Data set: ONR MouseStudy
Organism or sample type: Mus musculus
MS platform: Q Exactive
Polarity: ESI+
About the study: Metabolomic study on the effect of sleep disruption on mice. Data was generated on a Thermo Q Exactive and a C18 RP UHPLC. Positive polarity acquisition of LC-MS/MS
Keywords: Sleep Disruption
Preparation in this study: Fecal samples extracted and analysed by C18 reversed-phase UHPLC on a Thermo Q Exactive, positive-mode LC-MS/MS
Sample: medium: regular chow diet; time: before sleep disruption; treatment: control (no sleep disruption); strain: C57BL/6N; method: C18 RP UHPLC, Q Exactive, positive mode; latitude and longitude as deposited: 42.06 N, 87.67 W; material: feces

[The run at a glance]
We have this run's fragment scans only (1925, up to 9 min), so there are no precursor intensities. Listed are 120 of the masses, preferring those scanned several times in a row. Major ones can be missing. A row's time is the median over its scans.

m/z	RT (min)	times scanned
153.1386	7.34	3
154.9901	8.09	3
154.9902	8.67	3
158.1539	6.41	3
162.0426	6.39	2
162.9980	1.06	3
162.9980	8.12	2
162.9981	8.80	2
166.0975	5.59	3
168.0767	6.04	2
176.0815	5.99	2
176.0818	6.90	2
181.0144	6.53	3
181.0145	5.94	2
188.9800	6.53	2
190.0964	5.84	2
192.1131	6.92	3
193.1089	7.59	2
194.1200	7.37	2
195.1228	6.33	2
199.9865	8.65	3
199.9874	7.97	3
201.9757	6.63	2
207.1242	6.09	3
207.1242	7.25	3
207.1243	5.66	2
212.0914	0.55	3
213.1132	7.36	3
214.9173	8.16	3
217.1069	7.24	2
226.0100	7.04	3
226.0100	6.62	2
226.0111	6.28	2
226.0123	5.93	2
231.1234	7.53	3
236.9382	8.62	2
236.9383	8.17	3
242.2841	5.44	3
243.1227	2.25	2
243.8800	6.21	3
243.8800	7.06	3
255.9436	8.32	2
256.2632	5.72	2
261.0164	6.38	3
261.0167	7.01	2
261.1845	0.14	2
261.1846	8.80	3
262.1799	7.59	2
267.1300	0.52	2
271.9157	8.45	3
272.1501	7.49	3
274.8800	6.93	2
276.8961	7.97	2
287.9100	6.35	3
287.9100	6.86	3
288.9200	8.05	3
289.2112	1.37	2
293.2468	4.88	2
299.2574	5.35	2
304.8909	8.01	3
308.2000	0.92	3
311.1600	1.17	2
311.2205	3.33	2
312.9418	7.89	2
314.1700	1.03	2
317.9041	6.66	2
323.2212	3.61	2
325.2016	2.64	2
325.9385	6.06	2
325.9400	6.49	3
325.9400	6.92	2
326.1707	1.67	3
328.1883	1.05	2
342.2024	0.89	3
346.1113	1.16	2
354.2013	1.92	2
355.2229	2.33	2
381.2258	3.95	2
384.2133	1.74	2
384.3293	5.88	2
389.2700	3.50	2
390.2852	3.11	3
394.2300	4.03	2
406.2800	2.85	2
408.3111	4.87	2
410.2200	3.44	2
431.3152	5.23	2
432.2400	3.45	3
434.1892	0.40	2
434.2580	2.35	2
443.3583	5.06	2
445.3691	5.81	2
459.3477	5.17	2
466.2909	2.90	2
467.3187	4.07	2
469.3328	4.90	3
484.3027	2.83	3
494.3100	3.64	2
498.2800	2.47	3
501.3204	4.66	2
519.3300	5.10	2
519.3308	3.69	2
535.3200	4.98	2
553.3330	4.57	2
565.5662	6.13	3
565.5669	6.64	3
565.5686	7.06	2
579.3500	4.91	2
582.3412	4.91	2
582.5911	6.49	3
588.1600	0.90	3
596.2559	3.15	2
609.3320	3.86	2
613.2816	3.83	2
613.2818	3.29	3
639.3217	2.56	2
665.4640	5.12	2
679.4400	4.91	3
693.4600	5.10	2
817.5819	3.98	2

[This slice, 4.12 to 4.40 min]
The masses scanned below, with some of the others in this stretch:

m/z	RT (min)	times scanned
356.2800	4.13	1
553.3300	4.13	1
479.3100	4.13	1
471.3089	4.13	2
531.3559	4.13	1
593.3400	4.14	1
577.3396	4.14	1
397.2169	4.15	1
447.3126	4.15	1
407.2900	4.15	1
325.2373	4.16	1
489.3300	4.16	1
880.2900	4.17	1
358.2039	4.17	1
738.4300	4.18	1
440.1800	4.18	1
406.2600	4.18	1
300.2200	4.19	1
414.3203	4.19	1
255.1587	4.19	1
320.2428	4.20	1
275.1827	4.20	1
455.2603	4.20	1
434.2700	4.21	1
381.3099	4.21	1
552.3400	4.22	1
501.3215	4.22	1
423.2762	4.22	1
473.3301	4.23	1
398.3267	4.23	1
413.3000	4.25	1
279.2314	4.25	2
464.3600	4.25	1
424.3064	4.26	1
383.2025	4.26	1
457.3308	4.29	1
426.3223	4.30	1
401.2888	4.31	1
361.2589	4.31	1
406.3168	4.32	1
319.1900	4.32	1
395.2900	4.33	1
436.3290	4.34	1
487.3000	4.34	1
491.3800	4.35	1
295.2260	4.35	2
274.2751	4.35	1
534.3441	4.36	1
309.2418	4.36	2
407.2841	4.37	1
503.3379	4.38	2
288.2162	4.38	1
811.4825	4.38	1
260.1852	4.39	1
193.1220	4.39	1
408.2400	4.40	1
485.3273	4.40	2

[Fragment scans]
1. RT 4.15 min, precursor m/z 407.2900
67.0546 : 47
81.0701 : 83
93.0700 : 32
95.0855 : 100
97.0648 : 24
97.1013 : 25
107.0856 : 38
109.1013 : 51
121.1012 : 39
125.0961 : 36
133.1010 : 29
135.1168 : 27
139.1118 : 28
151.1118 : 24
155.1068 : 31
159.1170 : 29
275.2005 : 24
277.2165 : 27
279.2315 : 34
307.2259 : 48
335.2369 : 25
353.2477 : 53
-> Small ions: 159.1170 C12H15+, 135.1168 C10H15+, 109.1013 C8H13+, 107.0856 C8H11+, 97.1013 C7H13+, 95.0855 C7H11+, 93.0700 C7H9+, 81.0701 C6H9+, 67.0546 C5H7+.

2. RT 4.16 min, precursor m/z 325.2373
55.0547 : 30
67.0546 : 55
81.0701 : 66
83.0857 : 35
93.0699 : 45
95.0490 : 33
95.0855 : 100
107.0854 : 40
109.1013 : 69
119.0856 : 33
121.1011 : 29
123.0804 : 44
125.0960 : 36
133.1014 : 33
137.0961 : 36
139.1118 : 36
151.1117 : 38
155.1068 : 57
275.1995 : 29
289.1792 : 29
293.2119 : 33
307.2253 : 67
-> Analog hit: FA 18:3;O | [M+H]+ | delta +30.0106 | +CH2O. So [M+H]+ of C19H32O4. Treat the relationship as a lead only.
Peaks:
55.0547: C4H7+
67.0546: C5H7+
81.0701: C6H9+
83.0857: C6H11+
93.0699: C7H9+
95.0490: C6H7O+
95.0855: C7H11+
107.0854: C8H11+
109.1013: C8H13+
119.0856: C9H11+
123.0804: C8H11O+
125.0960: C8H13O+
137.0961: C9H13O+
139.1118: C9H15O+
151.1117: C10H15O+
155.1068: C9H15O2+
307.2253: C19H31O3+ (H2O lost)

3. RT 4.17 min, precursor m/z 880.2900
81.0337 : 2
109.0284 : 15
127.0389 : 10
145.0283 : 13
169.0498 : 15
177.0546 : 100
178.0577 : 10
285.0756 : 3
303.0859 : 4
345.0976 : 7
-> [M+NH4]+ of C40H46O21; a weak lead is COc1cc(C=CC(=O)OCC2OC(COC(C)=O)(OC3OC(COC(C)=O)C(O)C(OC(C)=O)C3OC(C)=O)C(OC(=O)C=Cc3ccc(O)c(OC)c3)C2O)ccc1O or something close to it. Confidence 0.53. Class: Carboxylic acids and derivatives.
Peaks:
109.0284: C6H5O2+
127.0389: C6H7O3+
145.0283: C9H5O2+
169.0498: C8H9O4+
177.0546: C10H9O3+
303.0859: C16H15O6+
345.0976: C18H17O7+

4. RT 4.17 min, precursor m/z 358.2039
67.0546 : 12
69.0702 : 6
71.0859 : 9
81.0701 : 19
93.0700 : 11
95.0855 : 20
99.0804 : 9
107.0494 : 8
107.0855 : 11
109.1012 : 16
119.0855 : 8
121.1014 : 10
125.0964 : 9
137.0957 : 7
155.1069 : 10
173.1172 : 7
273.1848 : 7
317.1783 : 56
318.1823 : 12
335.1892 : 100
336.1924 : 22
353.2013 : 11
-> Small ions: 119.0855 C9H11+, 109.1012 C8H13+, 107.0855 C8H11+, 95.0855 C7H11+, 93.0700 C7H9+, 81.0701 C6H9+, 71.0859 C5H11+, 69.0702 C5H9+, 67.0546 C5H7+.

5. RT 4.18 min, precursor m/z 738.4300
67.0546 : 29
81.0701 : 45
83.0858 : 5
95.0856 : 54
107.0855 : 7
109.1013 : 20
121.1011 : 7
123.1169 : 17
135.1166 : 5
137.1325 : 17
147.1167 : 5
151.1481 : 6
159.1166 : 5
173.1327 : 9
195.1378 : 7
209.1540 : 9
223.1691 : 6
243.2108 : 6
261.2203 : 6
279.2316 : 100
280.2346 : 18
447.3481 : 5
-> Formula candidates: C35H64NO15+ 0.12. Small ions: 173.1327 C13H17+, 151.1481 C11H19+, 137.1325 C10H17+, 123.1169 C9H15+, 109.1013 C8H13+, 107.0855 C8H11+, 95.0856 C7H11+, 81.0701 C6H9+, 67.0546 C5H7+.

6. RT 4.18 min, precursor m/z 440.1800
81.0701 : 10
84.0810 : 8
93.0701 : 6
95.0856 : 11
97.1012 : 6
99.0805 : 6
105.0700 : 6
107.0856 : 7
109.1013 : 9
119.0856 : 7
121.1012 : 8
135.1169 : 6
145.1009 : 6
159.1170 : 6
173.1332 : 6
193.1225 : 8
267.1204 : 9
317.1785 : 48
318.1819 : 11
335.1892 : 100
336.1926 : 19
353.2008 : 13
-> Formula candidates: C23H26N3O6+ 0.12. Small ions: 173.1332 C13H17+, 159.1170 C12H15+, 145.1009 C11H13+, 135.1169 C10H15+, 119.0856 C9H11+, 109.1013 C8H13+, 107.0856 C8H11+, 105.0700 C8H9+, 97.1012 C7H13+, 95.0856 C7H11+, 93.0701 C7H9+, 84.0810 C5H10N+, 81.0701 C6H9+.

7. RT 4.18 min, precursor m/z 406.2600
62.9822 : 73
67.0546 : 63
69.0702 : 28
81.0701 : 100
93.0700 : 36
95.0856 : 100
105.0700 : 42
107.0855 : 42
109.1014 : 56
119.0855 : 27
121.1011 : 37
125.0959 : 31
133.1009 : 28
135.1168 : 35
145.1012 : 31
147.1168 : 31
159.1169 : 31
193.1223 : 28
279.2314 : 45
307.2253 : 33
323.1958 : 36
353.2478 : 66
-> Small ions: 159.1169 C12H15+, 147.1168 C11H15+, 145.1012 C11H13+, 135.1168 C10H15+, 119.0855 C9H11+, 109.1014 C8H13+, 107.0855 C8H11+, 105.0700 C8H9+, 95.0856 C7H11+, 93.0700 C7H9+, 81.0701 C6H9+, 69.0702 C5H9+, 67.0546 C5H7+.

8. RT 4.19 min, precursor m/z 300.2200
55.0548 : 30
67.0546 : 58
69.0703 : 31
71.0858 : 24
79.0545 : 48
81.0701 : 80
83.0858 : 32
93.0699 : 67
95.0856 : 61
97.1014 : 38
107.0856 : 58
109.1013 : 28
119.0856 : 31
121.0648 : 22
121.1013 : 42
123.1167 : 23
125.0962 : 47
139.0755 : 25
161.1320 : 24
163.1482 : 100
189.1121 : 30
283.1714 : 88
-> Small ions: 163.1482 C12H19+, 123.1167 C9H15+, 109.1013 C8H13+, 107.0856 C8H11+, 97.1014 C7H13+, 95.0856 C7H11+, 93.0699 C7H9+, 83.0858 C6H11+, 81.0701 C6H9+, 79.0545 C6H7+, 71.0858 C5H11+, 69.0703 C5H9+, 67.0546 C5H7+, 55.0548 C4H7+.

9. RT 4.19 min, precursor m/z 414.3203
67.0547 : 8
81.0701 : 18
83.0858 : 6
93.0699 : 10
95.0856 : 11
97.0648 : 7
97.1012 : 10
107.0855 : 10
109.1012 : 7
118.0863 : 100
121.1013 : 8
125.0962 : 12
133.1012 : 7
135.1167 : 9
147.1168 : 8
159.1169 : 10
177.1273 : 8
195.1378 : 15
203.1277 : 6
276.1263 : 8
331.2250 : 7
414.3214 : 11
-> Ion formula probably C23H44NO5+. Confidence 0.57.
Peaks:
67.0547: C5H7+
81.0701: C6H9+
83.0858: C6H11+
93.0699: C7H9+
95.0856: C7H11+
97.0648: C6H9O+
97.1012: C7H13+
107.0855: C8H11+
109.1012: C8H13+
118.0863: C5H12NO2+
125.0962: C8H13O+
135.1167: C10H15+
147.1168: C11H15+
159.1169: C12H15+
177.1273: C12H17O+
195.1378: C12H19O2+
203.1277: C10H19O4+
414.3214: precursor

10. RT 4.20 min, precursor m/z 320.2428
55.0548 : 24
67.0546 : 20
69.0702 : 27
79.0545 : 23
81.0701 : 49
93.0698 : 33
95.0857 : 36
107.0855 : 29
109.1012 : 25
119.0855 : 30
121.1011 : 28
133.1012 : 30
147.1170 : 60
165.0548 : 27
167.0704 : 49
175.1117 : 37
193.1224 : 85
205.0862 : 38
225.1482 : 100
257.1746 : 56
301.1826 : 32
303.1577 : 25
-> Ion formula probably C16H34NO5+. This spectrum alone may not be enough to confirm it. Confidence 0.61.
Peaks:
55.0548: C4H7+
67.0546: C5H7+
69.0702: C5H9+
79.0545: C6H7+
81.0701: C6H9+
93.0698: C7H9+
95.0857: C7H11+
107.0855: C8H11+
109.1012: C8H13+
119.0855: C9H11+
147.1170: C11H15+
167.0704: C9H11O3+
175.1117: C12H15O+
225.1482: C13H21O3+
257.1746: C14H25O4+

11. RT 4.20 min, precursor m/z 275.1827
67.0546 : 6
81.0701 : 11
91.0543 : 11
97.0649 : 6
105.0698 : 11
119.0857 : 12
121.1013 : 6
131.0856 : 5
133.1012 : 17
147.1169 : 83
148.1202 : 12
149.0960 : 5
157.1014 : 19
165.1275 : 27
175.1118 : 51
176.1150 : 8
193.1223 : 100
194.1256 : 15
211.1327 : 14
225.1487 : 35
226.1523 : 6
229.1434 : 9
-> Likely formula C14H26O5 ([M+H]+, ion C14H27O5+). Confidence 0.99.
Peaks:
67.0546: C5H7+
81.0701: C6H9+
91.0543: C7H7+
97.0649: C6H9O+
105.0698: C8H9+
119.0857: C9H11+
131.0856: C10H11+
147.1169: C11H15+
149.0960: C10H13O+
157.1014: C12H13+
165.1275: C11H17O+
175.1118: C12H15O+
193.1223: C12H17O2+
211.1327: C12H19O3+
225.1487: C13H21O3+
229.1434: C12H21O4+ (C2H6O lost)
Chance of each structure for C14H26O5 [M+H]+:
0.15 dimethyl 3-hydroxydodecanedioate, COC(=O)CCCCCCCCC(O)CC(=O)OC
0.04 dimethyl 6-(hydroxymethyl)undecanedioate, COC(=O)CCCCC(CO)CCCCC(=O)OC
0.81 not listed

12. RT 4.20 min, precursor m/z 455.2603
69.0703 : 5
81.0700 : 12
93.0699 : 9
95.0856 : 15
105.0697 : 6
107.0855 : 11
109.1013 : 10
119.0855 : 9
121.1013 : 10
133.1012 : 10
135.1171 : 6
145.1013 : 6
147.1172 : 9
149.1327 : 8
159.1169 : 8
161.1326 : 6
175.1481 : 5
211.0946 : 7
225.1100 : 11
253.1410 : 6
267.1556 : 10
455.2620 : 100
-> Formula candidates: C19H39N2O10+ 0.11. Small ions: 161.1326 C12H17+, 159.1169 C12H15+, 149.1327 C11H17+, 147.1172 C11H15+, 145.1013 C11H13+, 135.1171 C10H15+, 119.0855 C9H11+, 109.1013 C8H13+, 107.0855 C8H11+, 105.0697 C8H9+, 95.0856 C7H11+, 93.0699 C7H9+, 81.0700 C6H9+, 69.0703 C5H9+.

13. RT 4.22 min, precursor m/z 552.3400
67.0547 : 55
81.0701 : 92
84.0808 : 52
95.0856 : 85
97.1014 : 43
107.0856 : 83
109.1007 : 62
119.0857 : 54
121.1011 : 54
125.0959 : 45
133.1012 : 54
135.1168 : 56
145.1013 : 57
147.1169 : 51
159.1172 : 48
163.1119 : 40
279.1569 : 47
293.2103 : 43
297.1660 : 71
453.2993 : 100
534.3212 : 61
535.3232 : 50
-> Small ions: 159.1172 C12H15+, 147.1169 C11H15+, 145.1013 C11H13+, 135.1168 C10H15+, 119.0857 C9H11+, 107.0856 C8H11+, 97.1014 C7H13+, 95.0856 C7H11+, 84.0808 C5H10N+, 81.0701 C6H9+, 67.0547 C5H7+. Commonly read as 84.0808 (lysine or pipecolate immonium), though other structures fit.

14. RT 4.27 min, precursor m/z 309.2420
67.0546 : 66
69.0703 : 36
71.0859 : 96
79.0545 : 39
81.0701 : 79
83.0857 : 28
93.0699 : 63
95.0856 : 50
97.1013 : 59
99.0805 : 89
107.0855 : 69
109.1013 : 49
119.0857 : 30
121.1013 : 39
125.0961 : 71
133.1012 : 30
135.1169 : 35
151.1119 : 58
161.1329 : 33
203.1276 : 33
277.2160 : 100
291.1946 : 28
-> A weak lead: FA 18:3;O methyl ester, C19H32O3, [M+H]+. Confidence 0.62.
Peaks:
67.0546: C5H7+
69.0703: C5H9+
71.0859: C5H11+
79.0545: C6H7+
81.0701: C6H9+
83.0857: C6H11+
93.0699: C7H9+
95.0856: C7H11+
97.1013: C7H13+
99.0805: C6H11O+
107.0855: C8H11+
109.1013: C8H13+
119.0857: C9H11+
125.0961: C8H13O+
135.1169: C10H15+
151.1119: C10H15O+
161.1329: C12H17+
277.2160: C18H29O2+ (CH4O lost)

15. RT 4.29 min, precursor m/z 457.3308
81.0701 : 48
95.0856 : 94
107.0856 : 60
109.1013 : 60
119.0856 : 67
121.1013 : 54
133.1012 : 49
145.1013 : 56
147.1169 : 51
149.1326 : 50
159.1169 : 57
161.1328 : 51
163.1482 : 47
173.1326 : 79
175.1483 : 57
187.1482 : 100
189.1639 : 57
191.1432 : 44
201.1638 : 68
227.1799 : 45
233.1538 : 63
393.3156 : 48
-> Level 3: related to the [M+H-H2O]+ ion of Asiatic Acid, CC1CCC2(C(=O)O)CCC3(C)C(=CCC4C5(C)CC(O)C(O)C(C)(CO)C5CCC43C)C2C1C, with -CH2 (-14.0157 Da). Ion formula C29H45O4+. The formula is firmer than the structure.
Peaks:
81.0701: C6H9+
95.0856: C7H11+
107.0856: C8H11+
109.1013: C8H13+
119.0856: C9H11+
145.1013: C11H13+
147.1169: C11H15+
149.1326: C11H17+
159.1169: C12H15+
161.1328: C12H17+
163.1482: C12H19+
173.1326: C13H17+
175.1483: C13H19+
187.1482: C14H19+
189.1639: C14H21+
191.1432: C13H19O+
201.1638: C15H21+
233.1538: C15H21O2+
393.3156: C28H41O+ (CH2O2 + H2O lost)

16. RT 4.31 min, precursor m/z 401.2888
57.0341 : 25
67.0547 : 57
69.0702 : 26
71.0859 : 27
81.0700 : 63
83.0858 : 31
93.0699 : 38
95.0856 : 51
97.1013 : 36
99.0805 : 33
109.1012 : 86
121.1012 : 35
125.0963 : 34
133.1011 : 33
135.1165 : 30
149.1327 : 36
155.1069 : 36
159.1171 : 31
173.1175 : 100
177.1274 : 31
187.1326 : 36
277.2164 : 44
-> Ion formula probably C22H41O6+. Confidence 0.53.
Peaks:
57.0341: C3H5O+
67.0547: C5H7+
69.0702: C5H9+
71.0859: C5H11+
81.0700: C6H9+
83.0858: C6H11+
93.0699: C7H9+
95.0856: C7H11+
97.1013: C7H13+
99.0805: C6H11O+
109.1012: C8H13+
125.0963: C8H13O+
135.1165: C10H15+
149.1327: C11H17+
155.1069: C9H15O2+
159.1171: C12H15+
173.1175: C9H17O3+
177.1274: C12H17O+
187.1326: C10H19O3+

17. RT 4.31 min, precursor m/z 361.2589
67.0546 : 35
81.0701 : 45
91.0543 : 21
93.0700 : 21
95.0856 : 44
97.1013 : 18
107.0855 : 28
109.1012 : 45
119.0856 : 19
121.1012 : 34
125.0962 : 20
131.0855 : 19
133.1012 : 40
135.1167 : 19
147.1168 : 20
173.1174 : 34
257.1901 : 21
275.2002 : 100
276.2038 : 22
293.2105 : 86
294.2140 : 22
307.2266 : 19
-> Likely formula C19H36O6 ([M+H]+, ion C19H37O6+). Confidence 0.96.
Peaks:
67.0546: C5H7+
81.0701: C6H9+
91.0543: C7H7+
93.0700: C7H9+
95.0856: C7H11+
97.1013: C7H13+
107.0855: C8H11+
109.1012: C8H13+
119.0856: C9H11+
125.0962: C8H13O+
131.0855: C10H11+
135.1167: C10H15+
147.1168: C11H15+
173.1174: C9H17O3+
257.1901: C18H25O+
275.2002: C18H27O2+
293.2105: C18H29O3+
307.2266: C19H31O3+ (3 H2O lost)

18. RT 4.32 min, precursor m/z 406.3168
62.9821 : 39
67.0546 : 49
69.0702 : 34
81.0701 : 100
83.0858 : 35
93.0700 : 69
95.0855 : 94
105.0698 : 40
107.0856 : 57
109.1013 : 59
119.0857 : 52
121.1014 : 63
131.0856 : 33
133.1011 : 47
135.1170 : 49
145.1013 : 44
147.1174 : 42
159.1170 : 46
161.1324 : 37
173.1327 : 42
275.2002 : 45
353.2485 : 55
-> Ion formula probably C21H44NO6+. Another ion of the same compound would help confirm this. Confidence 0.66.
Peaks:
67.0546: C5H7+
69.0702: C5H9+
81.0701: C6H9+
83.0858: C6H11+
93.0700: C7H9+
95.0855: C7H11+
105.0698: C8H9+
107.0856: C8H11+
109.1013: C8H13+
119.0857: C9H11+
131.0856: C10H11+
135.1170: C10H15+
145.1013: C11H13+
147.1174: C11H15+
159.1170: C12H15+
161.1324: C12H17+
173.1327: C13H17+
275.2002: C18H27O2+

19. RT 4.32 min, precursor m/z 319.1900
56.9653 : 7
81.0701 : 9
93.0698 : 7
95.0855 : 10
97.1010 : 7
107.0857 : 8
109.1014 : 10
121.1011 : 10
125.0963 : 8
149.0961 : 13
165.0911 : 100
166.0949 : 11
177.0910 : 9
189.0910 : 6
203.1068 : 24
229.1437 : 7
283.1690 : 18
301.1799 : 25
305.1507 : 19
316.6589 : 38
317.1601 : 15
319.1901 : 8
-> Likely formula C19H26O4 ([M+H]+, ion C19H27O4+). Confidence 0.83.
Peaks:
81.0701: C6H9+
93.0698: C7H9+
95.0855: C7H11+
97.1010: C7H13+
107.0857: C8H11+
109.1014: C8H13+
125.0963: C8H13O+
149.0961: C10H13O+
165.0911: C10H13O2+
177.0910: C11H13O2+
189.0910: C12H13O2+
203.1068: C13H15O2+
229.1437: C12H21O4+ (C7H6 lost)
283.1690: C19H23O2+ (2 H2O lost)
301.1799: C19H25O3+ (H2O lost)
319.1901: precursor

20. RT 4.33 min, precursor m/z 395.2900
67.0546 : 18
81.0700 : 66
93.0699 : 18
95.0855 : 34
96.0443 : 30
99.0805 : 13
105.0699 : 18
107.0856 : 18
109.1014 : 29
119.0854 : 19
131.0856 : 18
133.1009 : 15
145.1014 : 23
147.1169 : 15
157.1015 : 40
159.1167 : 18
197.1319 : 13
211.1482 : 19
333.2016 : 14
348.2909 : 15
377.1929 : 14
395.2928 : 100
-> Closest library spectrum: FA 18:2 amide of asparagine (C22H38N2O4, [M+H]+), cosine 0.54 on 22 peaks; too weak to name it. Formula candidates: C22H39N2O4+ 0.46. Small ions: 159.1167 C12H15+, 157.1015 C12H13+, 147.1169 C11H15+, 145.1014 C11H13+, 131.0856 C10H11+, 119.0854 C9H11+, 109.1014 C8H13+, 107.0856 C8H11+, 105.0699 C8H9+, 95.0855 C7H11+, 93.0699 C7H9+, 81.0700 C6H9+, 67.0546 C5H7+.

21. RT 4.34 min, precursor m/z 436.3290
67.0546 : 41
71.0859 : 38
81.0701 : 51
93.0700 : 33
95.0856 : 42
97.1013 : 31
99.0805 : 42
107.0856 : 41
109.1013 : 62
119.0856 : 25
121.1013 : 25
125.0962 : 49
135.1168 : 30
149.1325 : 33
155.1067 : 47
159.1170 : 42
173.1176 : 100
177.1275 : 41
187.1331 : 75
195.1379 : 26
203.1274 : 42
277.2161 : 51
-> Likely formula C22H42O7 ([M+NH4]+, ion C22H46NO7+). Confidence 0.85.
Peaks:
67.0546: C5H7+
71.0859: C5H11+
81.0701: C6H9+
93.0700: C7H9+
95.0856: C7H11+
97.1013: C7H13+
99.0805: C6H11O+
107.0856: C8H11+
109.1013: C8H13+
119.0856: C9H11+
125.0962: C8H13O+
135.1168: C10H15+
149.1325: C11H17+
155.1067: C9H15O2+
159.1170: C12H15+
173.1176: C9H17O3+
177.1275: C12H17O+
187.1331: C10H19O3+
195.1379: C12H19O2+
203.1274: C10H19O4+

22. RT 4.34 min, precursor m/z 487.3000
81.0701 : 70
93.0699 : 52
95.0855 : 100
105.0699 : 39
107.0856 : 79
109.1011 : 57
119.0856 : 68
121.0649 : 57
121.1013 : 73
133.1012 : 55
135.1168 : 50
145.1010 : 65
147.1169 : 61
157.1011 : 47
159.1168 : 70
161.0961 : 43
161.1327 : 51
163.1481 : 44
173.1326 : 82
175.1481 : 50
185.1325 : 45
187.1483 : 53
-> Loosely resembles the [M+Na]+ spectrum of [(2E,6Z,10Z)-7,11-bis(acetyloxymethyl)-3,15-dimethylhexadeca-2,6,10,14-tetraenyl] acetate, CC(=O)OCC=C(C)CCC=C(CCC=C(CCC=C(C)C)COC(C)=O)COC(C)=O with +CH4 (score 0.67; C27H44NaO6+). Formula candidates: C24H43N2O8+ 0.45. Small ions: 173.1326 C13H17+, 163.1481 C12H19+, 161.1327 C12H17+, 159.1168 C12H15+, 157.1011 C12H13+, 147.1169 C11H15+, 145.1010 C11H13+, 135.1168 C10H15+, 119.0856 C9H11+, 109.1011 C8H13+, 107.0856 C8H11+, 105.0699 C8H9+, 95.0855 C7H11+, 93.0699 C7H9+, 81.0701 C6H9+.

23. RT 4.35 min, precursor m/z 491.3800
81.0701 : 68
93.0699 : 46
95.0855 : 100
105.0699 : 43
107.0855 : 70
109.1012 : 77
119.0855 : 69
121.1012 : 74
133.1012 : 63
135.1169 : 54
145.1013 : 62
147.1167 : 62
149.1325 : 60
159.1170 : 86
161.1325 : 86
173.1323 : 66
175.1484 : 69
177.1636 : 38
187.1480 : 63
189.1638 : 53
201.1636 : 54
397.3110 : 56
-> Formula only (level 4): C29H50N2O4, [M+H]+.
Peaks:
81.0701: C6H9+
93.0699: C7H9+
95.0855: C7H11+
105.0699: C8H9+
107.0855: C8H11+
109.1012: C8H13+
119.0855: C9H11+
135.1169: C10H15+
145.1013: C11H13+
147.1167: C11H15+
149.1325: C11H17+
159.1170: C12H15+
161.1325: C12H17+
173.1323: C13H17+
175.1484: C13H19+
177.1636: C13H21+
187.1480: C14H19+
189.1638: C14H21+
201.1636: C15H21+
397.3110: C27H41O2+

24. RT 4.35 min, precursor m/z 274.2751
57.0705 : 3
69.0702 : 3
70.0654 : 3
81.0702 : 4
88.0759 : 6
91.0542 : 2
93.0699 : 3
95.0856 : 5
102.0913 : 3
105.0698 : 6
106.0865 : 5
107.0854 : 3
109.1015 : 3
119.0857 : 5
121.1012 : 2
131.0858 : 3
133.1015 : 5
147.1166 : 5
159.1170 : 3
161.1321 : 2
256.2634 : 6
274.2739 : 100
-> The ion is C16H36NO2+. Confidence 0.98.
Peaks:
57.0705: C4H9+
69.0702: C5H9+
81.0702: C6H9+
93.0699: C7H9+
95.0856: C7H11+
107.0854: C8H11+
109.1015: C8H13+
256.2634: C16H34NO+ (H2O lost)
274.2739: precursor

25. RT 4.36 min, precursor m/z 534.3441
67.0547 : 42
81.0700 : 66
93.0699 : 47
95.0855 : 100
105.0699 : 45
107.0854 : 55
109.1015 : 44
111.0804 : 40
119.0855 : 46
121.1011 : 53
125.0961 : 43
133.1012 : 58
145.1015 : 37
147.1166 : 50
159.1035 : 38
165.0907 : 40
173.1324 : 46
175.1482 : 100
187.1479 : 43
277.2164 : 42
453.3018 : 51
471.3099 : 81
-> Ion formula probably C30H48NO7+. Confidence 0.75.
Peaks:
67.0547: C5H7+
81.0700: C6H9+
93.0699: C7H9+
95.0855: C7H11+
105.0699: C8H9+
107.0854: C8H11+
109.1015: C8H13+
111.0804: C7H11O+
119.0855: C9H11+
125.0961: C8H13O+
145.1015: C11H13+
147.1166: C11H15+
159.1035: C11H13N+•
165.0907: C10H13O2+
173.1324: C13H17+
175.1482: C13H19+
187.1479: C14H19+
277.2164: C18H29O2+
453.3018: C29H41O4+
471.3099: C29H43O5+ (CH5NO2 lost)

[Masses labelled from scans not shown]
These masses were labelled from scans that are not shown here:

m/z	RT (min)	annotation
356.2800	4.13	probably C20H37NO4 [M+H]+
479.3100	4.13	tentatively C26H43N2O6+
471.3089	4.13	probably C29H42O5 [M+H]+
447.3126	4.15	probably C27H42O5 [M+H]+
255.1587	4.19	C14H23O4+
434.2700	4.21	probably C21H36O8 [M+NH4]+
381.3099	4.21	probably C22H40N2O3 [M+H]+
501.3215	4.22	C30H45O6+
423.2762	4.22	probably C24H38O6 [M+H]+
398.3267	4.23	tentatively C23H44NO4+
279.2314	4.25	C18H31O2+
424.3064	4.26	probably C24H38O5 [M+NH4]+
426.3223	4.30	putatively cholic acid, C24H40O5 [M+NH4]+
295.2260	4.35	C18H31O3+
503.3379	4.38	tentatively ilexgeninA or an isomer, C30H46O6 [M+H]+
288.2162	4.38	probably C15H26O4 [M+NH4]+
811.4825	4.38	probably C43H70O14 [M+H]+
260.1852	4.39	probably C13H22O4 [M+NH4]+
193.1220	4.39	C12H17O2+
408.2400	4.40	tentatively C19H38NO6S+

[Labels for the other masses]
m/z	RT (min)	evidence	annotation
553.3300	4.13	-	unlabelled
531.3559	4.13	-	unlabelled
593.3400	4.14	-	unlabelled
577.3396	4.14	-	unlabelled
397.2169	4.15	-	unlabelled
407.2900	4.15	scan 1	unlabelled
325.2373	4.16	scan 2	probably C19H32O4 [M+H]+
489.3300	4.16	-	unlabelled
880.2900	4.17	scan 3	tentatively COc1cc(C=CC(=O)OCC2OC(COC(C)=O)(OC3OC(COC(C)=O)C(O)C(OC(C)=O)C3OC(C)=O)C(OC(=O)C=Cc3ccc(O)c(OC)c3)C2O)ccc1O or an isomer, C40H46O21 [M+NH4]+
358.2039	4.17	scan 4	unlabelled
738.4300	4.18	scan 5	unlabelled
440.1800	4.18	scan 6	unlabelled
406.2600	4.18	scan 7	unlabelled
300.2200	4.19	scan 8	unlabelled
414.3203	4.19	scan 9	tentatively C23H44NO5+
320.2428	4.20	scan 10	tentatively C16H34NO5+
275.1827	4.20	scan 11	probably C14H26O5 [M+H]+
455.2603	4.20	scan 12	unlabelled
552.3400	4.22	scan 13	unlabelled
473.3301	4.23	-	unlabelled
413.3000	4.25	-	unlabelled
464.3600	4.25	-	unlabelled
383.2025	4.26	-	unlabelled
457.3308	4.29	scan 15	C29H45O4+
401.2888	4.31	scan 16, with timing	probably [M+H-H2O]+ of the molecule that gives 436.3290 (C22H42O7)
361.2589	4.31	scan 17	probably C19H36O6 [M+H]+
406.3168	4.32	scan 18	tentatively C21H44NO6+
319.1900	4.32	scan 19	probably C19H26O4 [M+H]+
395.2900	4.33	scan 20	unlabelled
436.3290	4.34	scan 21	probably C22H42O7 [M+NH4]+
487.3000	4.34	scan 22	unlabelled
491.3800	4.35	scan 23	probably C29H50N2O4 [M+H]+
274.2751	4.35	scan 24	C16H36NO2+
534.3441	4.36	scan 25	tentatively C30H48NO7+
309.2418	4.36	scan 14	tentatively FA 18:3;O methyl ester, C19H32O3 [M+H]+
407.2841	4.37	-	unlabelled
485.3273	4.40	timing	probably [M+H-H2O]+ of the molecule that gives 503.3379 (tentatively ilexgeninA or an isomer)

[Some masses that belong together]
- At 4.34 min, 2 masses probably come from one molecule, C22H42O7: 436.3290 [M+NH4]+ and 401.2888 [M+H-H2O]+.
- At 4.38 min, 2 masses probably come from one molecule, tentatively ilexgeninA or an isomer (C30H46O6): 503.3379 [M+H]+ and 485.3273 [M+H-H2O]+.